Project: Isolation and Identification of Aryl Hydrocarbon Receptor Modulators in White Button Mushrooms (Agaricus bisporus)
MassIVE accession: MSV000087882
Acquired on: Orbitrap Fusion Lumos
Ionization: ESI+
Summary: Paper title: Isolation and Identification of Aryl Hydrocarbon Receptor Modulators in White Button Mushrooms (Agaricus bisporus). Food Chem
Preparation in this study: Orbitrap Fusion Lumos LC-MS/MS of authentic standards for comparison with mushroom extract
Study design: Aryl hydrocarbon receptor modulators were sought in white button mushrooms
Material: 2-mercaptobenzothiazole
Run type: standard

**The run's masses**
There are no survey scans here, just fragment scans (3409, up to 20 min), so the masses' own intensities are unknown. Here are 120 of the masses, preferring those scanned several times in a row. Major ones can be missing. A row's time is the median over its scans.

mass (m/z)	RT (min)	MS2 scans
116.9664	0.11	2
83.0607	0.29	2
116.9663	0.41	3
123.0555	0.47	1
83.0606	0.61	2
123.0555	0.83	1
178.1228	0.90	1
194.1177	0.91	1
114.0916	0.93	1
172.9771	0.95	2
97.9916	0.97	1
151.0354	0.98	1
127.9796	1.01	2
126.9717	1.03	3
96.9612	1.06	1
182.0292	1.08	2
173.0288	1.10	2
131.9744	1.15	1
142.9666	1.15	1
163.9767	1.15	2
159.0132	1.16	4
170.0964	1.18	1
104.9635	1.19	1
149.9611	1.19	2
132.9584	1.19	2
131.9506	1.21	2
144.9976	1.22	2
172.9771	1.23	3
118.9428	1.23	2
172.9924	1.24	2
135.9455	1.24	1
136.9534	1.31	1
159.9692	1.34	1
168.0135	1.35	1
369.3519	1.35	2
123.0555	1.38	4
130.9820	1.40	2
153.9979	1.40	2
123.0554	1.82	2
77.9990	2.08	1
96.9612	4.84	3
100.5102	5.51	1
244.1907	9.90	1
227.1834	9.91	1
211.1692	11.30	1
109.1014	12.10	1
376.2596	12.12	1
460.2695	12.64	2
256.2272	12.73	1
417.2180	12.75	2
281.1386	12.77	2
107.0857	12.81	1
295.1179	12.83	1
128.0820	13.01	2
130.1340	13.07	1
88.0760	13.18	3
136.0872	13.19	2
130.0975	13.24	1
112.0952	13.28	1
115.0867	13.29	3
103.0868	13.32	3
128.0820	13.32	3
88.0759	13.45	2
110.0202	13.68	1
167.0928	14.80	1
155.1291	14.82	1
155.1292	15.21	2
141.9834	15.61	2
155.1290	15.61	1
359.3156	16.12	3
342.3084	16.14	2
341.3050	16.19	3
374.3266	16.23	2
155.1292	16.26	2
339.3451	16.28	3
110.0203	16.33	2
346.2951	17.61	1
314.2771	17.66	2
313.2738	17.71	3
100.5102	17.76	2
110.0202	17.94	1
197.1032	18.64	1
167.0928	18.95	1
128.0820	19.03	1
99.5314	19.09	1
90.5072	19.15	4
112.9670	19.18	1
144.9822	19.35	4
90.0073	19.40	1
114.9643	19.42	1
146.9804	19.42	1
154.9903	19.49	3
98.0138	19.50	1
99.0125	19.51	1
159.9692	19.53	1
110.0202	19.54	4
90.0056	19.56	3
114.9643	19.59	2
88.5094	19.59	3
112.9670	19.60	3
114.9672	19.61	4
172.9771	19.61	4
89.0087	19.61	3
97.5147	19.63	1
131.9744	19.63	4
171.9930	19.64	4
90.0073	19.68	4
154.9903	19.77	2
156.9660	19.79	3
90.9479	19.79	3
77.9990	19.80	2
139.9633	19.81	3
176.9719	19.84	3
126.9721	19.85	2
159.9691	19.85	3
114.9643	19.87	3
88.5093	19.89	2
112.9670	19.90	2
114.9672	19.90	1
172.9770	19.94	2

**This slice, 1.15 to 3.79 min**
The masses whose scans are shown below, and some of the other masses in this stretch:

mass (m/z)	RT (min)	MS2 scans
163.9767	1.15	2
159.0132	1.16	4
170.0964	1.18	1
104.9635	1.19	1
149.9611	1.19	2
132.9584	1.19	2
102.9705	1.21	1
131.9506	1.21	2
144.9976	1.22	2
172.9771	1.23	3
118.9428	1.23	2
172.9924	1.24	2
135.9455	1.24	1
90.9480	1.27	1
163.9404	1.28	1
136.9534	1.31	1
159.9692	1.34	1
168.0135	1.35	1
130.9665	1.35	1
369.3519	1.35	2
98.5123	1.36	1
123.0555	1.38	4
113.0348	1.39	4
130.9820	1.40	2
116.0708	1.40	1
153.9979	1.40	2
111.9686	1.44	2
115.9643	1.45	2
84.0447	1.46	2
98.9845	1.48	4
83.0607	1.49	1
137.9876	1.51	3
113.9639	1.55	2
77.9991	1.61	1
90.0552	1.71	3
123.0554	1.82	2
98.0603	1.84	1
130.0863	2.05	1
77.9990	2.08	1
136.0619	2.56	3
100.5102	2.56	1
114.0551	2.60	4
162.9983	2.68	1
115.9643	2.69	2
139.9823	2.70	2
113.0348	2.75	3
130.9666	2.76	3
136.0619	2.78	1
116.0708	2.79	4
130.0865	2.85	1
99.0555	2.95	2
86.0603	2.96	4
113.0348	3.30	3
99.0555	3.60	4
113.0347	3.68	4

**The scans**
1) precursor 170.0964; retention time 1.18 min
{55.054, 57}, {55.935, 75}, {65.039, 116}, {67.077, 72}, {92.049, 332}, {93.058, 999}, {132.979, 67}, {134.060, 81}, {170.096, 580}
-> Composition C12H12N+; not identified further.
Peak formulas, by exact mass: m/z 55.054 C4H7+ (loss of C8H5N) | m/z 65.039 C5H5+ (loss of C7H7N) | m/z 92.049 C6H6N+ (loss of C6H6) | m/z 93.058 C6H7N+• | m/z 170.096 C12H12N+ (precursor)

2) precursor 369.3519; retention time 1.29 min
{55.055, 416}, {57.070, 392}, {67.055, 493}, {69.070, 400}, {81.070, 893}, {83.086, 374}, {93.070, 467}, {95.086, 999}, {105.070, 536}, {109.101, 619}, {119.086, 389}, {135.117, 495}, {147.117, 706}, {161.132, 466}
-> Composition C27H45+; not identified further.
Peak formulas, by exact mass: m/z 55.055 C4H7+ | m/z 57.070 C4H9+ | m/z 67.055 C5H7+ | m/z 69.070 C5H9+ | m/z 81.070 C6H9+ | m/z 83.086 C6H11+ | m/z 93.070 C7H9+ | m/z 95.086 C7H11+ | m/z 105.070 C8H9+ | m/z 109.101 C8H13+ | m/z 119.086 C9H11+ | m/z 135.117 C10H15+ | m/z 147.117 C11H15+ | m/z 161.132 C12H17+

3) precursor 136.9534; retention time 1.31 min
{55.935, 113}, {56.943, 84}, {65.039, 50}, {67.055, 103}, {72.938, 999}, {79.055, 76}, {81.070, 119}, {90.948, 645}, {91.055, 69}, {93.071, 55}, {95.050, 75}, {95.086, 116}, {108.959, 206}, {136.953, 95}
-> Reads as inorganic or metal-containing ion.

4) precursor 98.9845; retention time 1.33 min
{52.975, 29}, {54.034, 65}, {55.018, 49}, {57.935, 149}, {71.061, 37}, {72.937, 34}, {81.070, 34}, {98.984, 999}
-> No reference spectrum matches. No formula scored well.

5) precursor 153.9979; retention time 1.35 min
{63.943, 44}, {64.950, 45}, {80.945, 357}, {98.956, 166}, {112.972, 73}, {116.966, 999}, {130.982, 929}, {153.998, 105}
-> Reads as inorganic or metal-containing ion.

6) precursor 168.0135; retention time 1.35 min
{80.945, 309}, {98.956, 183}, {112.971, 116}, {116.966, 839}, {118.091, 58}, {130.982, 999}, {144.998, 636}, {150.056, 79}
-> Reads as inorganic or metal-containing ion.

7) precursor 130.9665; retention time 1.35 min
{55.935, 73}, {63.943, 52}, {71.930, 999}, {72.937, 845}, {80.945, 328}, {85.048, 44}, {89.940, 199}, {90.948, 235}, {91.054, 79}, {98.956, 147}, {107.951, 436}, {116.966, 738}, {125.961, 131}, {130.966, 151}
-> Reads as inorganic or metal-containing ion.

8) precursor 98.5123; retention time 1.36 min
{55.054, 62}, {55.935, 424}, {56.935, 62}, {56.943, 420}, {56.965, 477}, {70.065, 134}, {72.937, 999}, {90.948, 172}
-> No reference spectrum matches. No formula scored well.

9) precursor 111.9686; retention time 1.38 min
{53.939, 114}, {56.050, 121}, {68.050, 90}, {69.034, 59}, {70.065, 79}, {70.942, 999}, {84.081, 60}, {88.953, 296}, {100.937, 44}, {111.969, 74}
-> Reads as inorganic or metal-containing ion.

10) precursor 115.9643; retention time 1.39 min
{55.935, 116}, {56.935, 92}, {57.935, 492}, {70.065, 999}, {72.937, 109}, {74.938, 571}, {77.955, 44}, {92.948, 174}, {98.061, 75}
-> Reads as nickel adduct ion (NiC2H4NO+). A better scan would help confirm this.

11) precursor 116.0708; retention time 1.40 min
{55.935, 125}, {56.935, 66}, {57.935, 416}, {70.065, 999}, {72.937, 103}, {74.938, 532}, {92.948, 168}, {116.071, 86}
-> Tentatively Proline, O=C(O)C1CCCN1 (C5H9NO2, [M+H]+). Much of the strong signal is not assigned to this ion.

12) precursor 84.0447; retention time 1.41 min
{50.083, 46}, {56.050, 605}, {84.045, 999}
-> Composition C4H6NO+; not identified further. A better scan would help confirm this.
Peak formulas, by exact mass: m/z 56.050 C3H6N+ (loss of CO) | m/z 84.045 C4H6NO+ (precursor)

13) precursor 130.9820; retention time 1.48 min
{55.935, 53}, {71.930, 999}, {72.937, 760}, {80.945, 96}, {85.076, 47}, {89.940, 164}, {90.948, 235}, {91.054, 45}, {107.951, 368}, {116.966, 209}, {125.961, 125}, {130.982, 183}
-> Reads as inorganic or metal-containing ion.

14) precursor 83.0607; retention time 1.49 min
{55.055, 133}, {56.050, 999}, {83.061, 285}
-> C4H7N2+; most likely C4H6N2 as [M+H]+. No structure assigned. A better scan would help confirm this.
Candidates for C4H6N2 [M+H]+, with the chance of each: Fomepizole, Cc1cn[nH]c1 (0.28) | 4-methylimidazole, Cc1cnc[nH]1 (0.03) | 1-Methylimidazole, Cn1ccnc1 (0.03) | other (0.66)
Peak formulas, by exact mass: m/z 56.050 C3H6N+ (loss of HCN) | m/z 83.061 C4H7N2+ (precursor)

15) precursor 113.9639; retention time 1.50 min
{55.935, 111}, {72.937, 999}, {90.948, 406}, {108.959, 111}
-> Reads as inorganic or metal-containing ion.

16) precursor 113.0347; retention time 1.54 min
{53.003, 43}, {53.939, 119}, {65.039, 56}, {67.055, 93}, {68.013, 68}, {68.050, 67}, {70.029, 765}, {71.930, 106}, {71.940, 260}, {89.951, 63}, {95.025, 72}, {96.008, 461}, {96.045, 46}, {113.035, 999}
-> [M+H]+ of C4H4N2O2, probably Uracil, O=c1cc[nH]c(=O)[nH]1.
Candidates for C4H4N2O2 [M+H]+, with the chance of each: Uracil, O=c1cc[nH]c(=O)[nH]1 (0.71) | 4-iminooxazin-3-one, N=c1cco[nH]c1=O (0.04) | other (0.25)
Peak formulas, by exact mass: m/z 53.003 C3HO+ (loss of CH4N2O) | m/z 68.013 C3H2NO+ (loss of CH3NO) | m/z 70.029 C3H4NO+ (loss of HNCO) | m/z 95.025 C4H3N2O+ (loss of H2O) | m/z 96.008 C4H2NO2+ (loss of NH3) | m/z 113.035 C4H5N2O2+ (precursor)

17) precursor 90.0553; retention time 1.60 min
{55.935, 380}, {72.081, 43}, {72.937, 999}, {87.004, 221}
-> Ion formula probably C3H8NO2+. Much of the strong signal is not assigned to this ion.

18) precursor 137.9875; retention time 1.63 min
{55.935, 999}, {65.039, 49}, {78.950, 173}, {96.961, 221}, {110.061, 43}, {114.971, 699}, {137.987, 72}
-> Reads as inorganic or metal-containing ion.

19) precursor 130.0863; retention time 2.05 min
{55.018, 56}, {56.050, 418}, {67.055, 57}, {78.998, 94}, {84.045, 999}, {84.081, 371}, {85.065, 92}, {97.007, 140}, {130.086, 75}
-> Composition C6H12NO2+; not identified further.
Peak formulas, by exact mass: m/z 55.018 C3H3O+ (loss of C3H9NO) | m/z 56.050 C3H6N+ (loss of C3H6O2) | m/z 67.055 C5H7+ (loss of CH5NO2) | m/z 84.045 C4H6NO+ (loss of C2H6O) | m/z 84.081 C5H10N+ (loss of CH2O2) | m/z 85.065 C5H9O+ (loss of CH3NO) | m/z 130.086 C6H12NO2+ (precursor)

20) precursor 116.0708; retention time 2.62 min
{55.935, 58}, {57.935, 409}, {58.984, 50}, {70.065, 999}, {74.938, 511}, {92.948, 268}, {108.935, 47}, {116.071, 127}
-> Tentatively Proline, O=C(O)C1CCCN1 (C5H9NO2, [M+H]+). Much of the strong signal is not assigned to this ion.

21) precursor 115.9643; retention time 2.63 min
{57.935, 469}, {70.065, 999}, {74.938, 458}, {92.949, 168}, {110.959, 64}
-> Reads as nickel adduct ion (NiC2H4NO+). A better scan would help confirm this.

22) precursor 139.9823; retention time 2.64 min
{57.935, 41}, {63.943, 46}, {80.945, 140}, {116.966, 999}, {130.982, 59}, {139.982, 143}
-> Reads as inorganic or metal-containing ion.

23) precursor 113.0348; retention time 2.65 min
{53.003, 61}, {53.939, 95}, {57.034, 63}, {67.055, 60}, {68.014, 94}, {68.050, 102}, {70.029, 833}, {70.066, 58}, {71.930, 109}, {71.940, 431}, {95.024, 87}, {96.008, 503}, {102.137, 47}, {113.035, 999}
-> [M+H]+ of C4H4N2O2, probably Uracil, O=c1cc[nH]c(=O)[nH]1.
Candidates for C4H4N2O2 [M+H]+, with the chance of each: Uracil, O=c1cc[nH]c(=O)[nH]1 (0.72) | 4-iminooxazin-3-one, N=c1cco[nH]c1=O (0.04) | other (0.24)
Peak formulas, by exact mass: m/z 53.003 C3HO+ (loss of CH4N2O) | m/z 57.034 C3H5O+ (loss of CN2O) | m/z 68.014 C3H2NO+ (loss of CH3NO) | m/z 70.029 C3H4NO+ (loss of HNCO) | m/z 95.024 C4H3N2O+ (loss of H2O) | m/z 96.008 C4H2NO2+ (loss of NH3) | m/z 113.035 C4H5N2O2+ (precursor)

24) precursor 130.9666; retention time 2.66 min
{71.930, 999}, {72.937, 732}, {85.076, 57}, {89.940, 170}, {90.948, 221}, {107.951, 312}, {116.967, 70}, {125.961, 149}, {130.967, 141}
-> Reads as inorganic or metal-containing ion.

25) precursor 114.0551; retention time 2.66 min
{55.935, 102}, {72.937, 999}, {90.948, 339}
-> Ion formula probably C5H8NO2+. Much of the strong signal is not assigned to this ion.

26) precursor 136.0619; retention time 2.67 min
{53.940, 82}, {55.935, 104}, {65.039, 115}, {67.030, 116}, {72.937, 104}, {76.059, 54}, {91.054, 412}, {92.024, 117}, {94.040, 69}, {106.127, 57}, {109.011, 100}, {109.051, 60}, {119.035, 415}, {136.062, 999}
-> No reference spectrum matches. No formula scored well. Mass differences fit NH3 to 119.035, HCN to 109.051. By mass alone: 119.035 C5H3N4+, 109.051 C4H5N4+, 94.040 C4H4N3+, 92.024 C4H2N3+, 91.054 C7H7+, 67.030 C3H3N2+, 65.039 C5H5+.

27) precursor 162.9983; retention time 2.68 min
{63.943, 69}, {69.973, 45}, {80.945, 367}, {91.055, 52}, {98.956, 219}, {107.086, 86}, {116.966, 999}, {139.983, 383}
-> Reads as inorganic or metal-containing ion.

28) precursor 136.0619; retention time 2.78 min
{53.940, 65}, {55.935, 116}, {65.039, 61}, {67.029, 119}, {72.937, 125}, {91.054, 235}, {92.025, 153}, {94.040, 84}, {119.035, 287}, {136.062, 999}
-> Composition C5H6N5+; not identified further. Class: Imidazopyrimidines.
Peak formulas, by exact mass: m/z 67.029 C3H3N2+ (loss of C2H3N3) | m/z 92.025 C4H2N3+ (loss of CH4N2) | m/z 94.040 C4H4N3+ (loss of CH2N2) | m/z 119.035 C5H3N4+ (loss of NH3) | m/z 136.062 C5H6N5+ (precursor)

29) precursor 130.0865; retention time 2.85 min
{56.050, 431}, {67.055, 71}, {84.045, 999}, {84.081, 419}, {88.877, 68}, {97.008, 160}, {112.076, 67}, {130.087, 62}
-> Composition C6H12NO2+; not identified further.
Peak formulas, by exact mass: m/z 56.050 C3H6N+ (loss of C3H6O2) | m/z 67.055 C5H7+ (loss of CH5NO2) | m/z 84.045 C4H6NO+ (loss of C2H6O) | m/z 84.081 C5H10N+ (loss of CH2O2) | m/z 112.076 C6H10NO+ (loss of H2O) | m/z 130.087 C6H12NO2+ (precursor)

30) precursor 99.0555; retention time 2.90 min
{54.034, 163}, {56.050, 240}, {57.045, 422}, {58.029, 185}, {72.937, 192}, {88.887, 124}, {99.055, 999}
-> Composition C4H7N2O+; not identified further.
Peak formulas, by exact mass: m/z 54.034 C3H4N+ (loss of CH3NO) | m/z 56.050 C3H6N+ (loss of HNCO) | m/z 57.045 C2H5N2+ (loss of C2H2O) | m/z 58.029 C2H4NO+ (loss of C2H3N) | m/z 99.055 C4H7N2O+ (precursor)

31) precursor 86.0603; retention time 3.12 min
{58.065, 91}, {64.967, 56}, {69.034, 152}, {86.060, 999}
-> Composition C4H8NO+; not identified further.
Candidates for C4H7NO [M+H]+, with the chance of each: 3-aminobut-3-en-2-one, C=C(N)C(C)=O (0.28) | Methacrylamide, C=C(C)C(N)=O (0.12) | crotonoamide, CC=CC(N)=O (0.09) | other (0.51)
Peak formulas, by exact mass: m/z 58.065 C3H8N+ (loss of CO) | m/z 69.034 C4H5O+ (loss of NH3) | m/z 86.060 C4H8NO+ (precursor)

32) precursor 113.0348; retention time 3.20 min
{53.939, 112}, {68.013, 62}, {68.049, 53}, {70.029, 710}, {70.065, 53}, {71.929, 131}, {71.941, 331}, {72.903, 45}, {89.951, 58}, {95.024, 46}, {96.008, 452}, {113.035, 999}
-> C4H5N2O2+; most likely C4H4N2O2 as [M+H]+. No structure assigned.
Candidates for C4H4N2O2 [M+H]+, with the chance of each: Uracil, O=c1cc[nH]c(=O)[nH]1 (0.30) | other (0.70)
Peak formulas, by exact mass: m/z 68.013 C3H2NO+ (loss of CH3NO) | m/z 70.029 C3H4NO+ (loss of HNCO) | m/z 95.024 C4H3N2O+ (loss of H2O) | m/z 96.008 C4H2NO2+ (loss of NH3) | m/z 113.035 C4H5N2O2+ (precursor)

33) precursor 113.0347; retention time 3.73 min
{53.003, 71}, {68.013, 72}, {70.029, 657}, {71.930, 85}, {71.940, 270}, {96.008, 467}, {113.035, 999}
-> C4H5N2O2+; most likely C4H4N2O2 as [M+H]+. No structure assigned.
Candidates for C4H4N2O2 [M+H]+, with the chance of each: Uracil, O=c1cc[nH]c(=O)[nH]1 (0.38) | other (0.62)
Peak formulas, by exact mass: m/z 53.003 C3HO+ (loss of CH4N2O) | m/z 68.013 C3H2NO+ (loss of CH3NO) | m/z 70.029 C3H4NO+ (loss of HNCO) | m/z 96.008 C4H2NO2+ (loss of NH3) | m/z 113.035 C4H5N2O2+ (precursor)

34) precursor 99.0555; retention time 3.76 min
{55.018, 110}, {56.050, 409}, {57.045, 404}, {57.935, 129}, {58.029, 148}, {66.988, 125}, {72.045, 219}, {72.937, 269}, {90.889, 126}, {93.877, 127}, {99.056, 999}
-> Composition C4H7N2O+; not identified further.
Peak formulas, by exact mass: m/z 55.018 C3H3O+ (loss of CH4N2) | m/z 56.050 C3H6N+ (loss of HNCO) | m/z 57.045 C2H5N2+ (loss of C2H2O) | m/z 58.029 C2H4NO+ (loss of C2H3N) | m/z 72.045 C3H6NO+ (loss of HCN) | m/z 99.056 C4H7N2O+ (precursor)

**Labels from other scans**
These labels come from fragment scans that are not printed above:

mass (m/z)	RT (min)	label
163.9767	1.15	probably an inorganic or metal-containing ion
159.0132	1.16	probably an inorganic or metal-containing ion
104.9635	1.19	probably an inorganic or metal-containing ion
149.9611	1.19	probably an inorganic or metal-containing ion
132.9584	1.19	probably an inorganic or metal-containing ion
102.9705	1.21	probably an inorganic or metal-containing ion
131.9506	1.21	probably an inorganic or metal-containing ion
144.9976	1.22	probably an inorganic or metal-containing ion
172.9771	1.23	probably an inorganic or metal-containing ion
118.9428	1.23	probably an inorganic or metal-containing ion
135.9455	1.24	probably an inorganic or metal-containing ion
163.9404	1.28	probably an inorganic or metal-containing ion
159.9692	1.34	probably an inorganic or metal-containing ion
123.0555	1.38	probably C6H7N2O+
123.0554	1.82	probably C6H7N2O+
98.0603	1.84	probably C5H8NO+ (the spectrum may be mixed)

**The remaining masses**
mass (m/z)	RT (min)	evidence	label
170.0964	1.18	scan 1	C12H12N+
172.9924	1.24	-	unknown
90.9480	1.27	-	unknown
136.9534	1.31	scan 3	probably an inorganic or metal-containing ion
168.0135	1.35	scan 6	probably an inorganic or metal-containing ion
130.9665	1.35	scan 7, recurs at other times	probably an inorganic or metal-containing ion (perhaps background, or a peak's tail)
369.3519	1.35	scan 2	C27H45+
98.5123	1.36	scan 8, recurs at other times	unknown (perhaps background, or a peak's tail)
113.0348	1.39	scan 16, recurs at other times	likely Uracil, C4H4N2O2 [M+H]+ (perhaps background, or a peak's tail)
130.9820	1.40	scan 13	probably an inorganic or metal-containing ion
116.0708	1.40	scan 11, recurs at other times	tentatively Proline, C5H9NO2 [M+H]+ (the spectrum may be mixed) (perhaps background, or a peak's tail)
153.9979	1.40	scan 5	probably an inorganic or metal-containing ion
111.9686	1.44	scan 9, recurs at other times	probably an inorganic or metal-containing ion (perhaps background, or a peak's tail)
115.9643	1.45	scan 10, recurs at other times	probably a nickel adduct ion (perhaps background, or a peak's tail)
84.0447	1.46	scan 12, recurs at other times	probably C4H6NO+ (perhaps background, or a peak's tail)
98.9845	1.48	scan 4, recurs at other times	unknown (perhaps background, or a peak's tail)
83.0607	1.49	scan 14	probably C4H6N2 [M+H]+
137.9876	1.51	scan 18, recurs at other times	probably an inorganic or metal-containing ion (perhaps background, or a peak's tail)
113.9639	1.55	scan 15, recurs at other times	probably an inorganic or metal-containing ion (perhaps background, or a peak's tail)
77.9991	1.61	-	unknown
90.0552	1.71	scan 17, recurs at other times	tentatively C3H8NO2+ (the spectrum may be mixed) (perhaps background, or a peak's tail)
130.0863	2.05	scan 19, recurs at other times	C6H12NO2+ (perhaps background, or a peak's tail)
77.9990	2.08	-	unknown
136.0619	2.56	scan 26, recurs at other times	unknown (perhaps background, or a peak's tail)
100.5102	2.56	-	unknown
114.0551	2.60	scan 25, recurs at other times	tentatively C5H8NO2+ (the spectrum may be mixed) (perhaps background, or a peak's tail)
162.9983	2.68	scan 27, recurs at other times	probably an inorganic or metal-containing ion (perhaps background, or a peak's tail)
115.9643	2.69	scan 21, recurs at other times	probably a nickel adduct ion (perhaps background, or a peak's tail)
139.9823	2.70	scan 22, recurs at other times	probably an inorganic or metal-containing ion (perhaps background, or a peak's tail)
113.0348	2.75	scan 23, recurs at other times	likely Uracil, C4H4N2O2 [M+H]+ (perhaps background, or a peak's tail)
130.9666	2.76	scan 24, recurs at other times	probably an inorganic or metal-containing ion (perhaps background, or a peak's tail)
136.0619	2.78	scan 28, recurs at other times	C5H6N5+ (perhaps background, or a peak's tail)
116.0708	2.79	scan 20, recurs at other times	tentatively Proline, C5H9NO2 [M+H]+ (the spectrum may be mixed) (perhaps background, or a peak's tail)
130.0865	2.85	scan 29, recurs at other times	C6H12NO2+ (perhaps background, or a peak's tail)
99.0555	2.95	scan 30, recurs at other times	C4H7N2O+ (perhaps background, or a peak's tail)
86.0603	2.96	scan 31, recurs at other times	C4H8NO+ (perhaps background, or a peak's tail)
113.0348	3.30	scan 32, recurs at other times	probably C4H4N2O2 [M+H]+ (perhaps background, or a peak's tail)
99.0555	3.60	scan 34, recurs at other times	C4H7N2O+ (perhaps background, or a peak's tail)
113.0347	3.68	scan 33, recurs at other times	probably C4H4N2O2 [M+H]+ (perhaps background, or a peak's tail)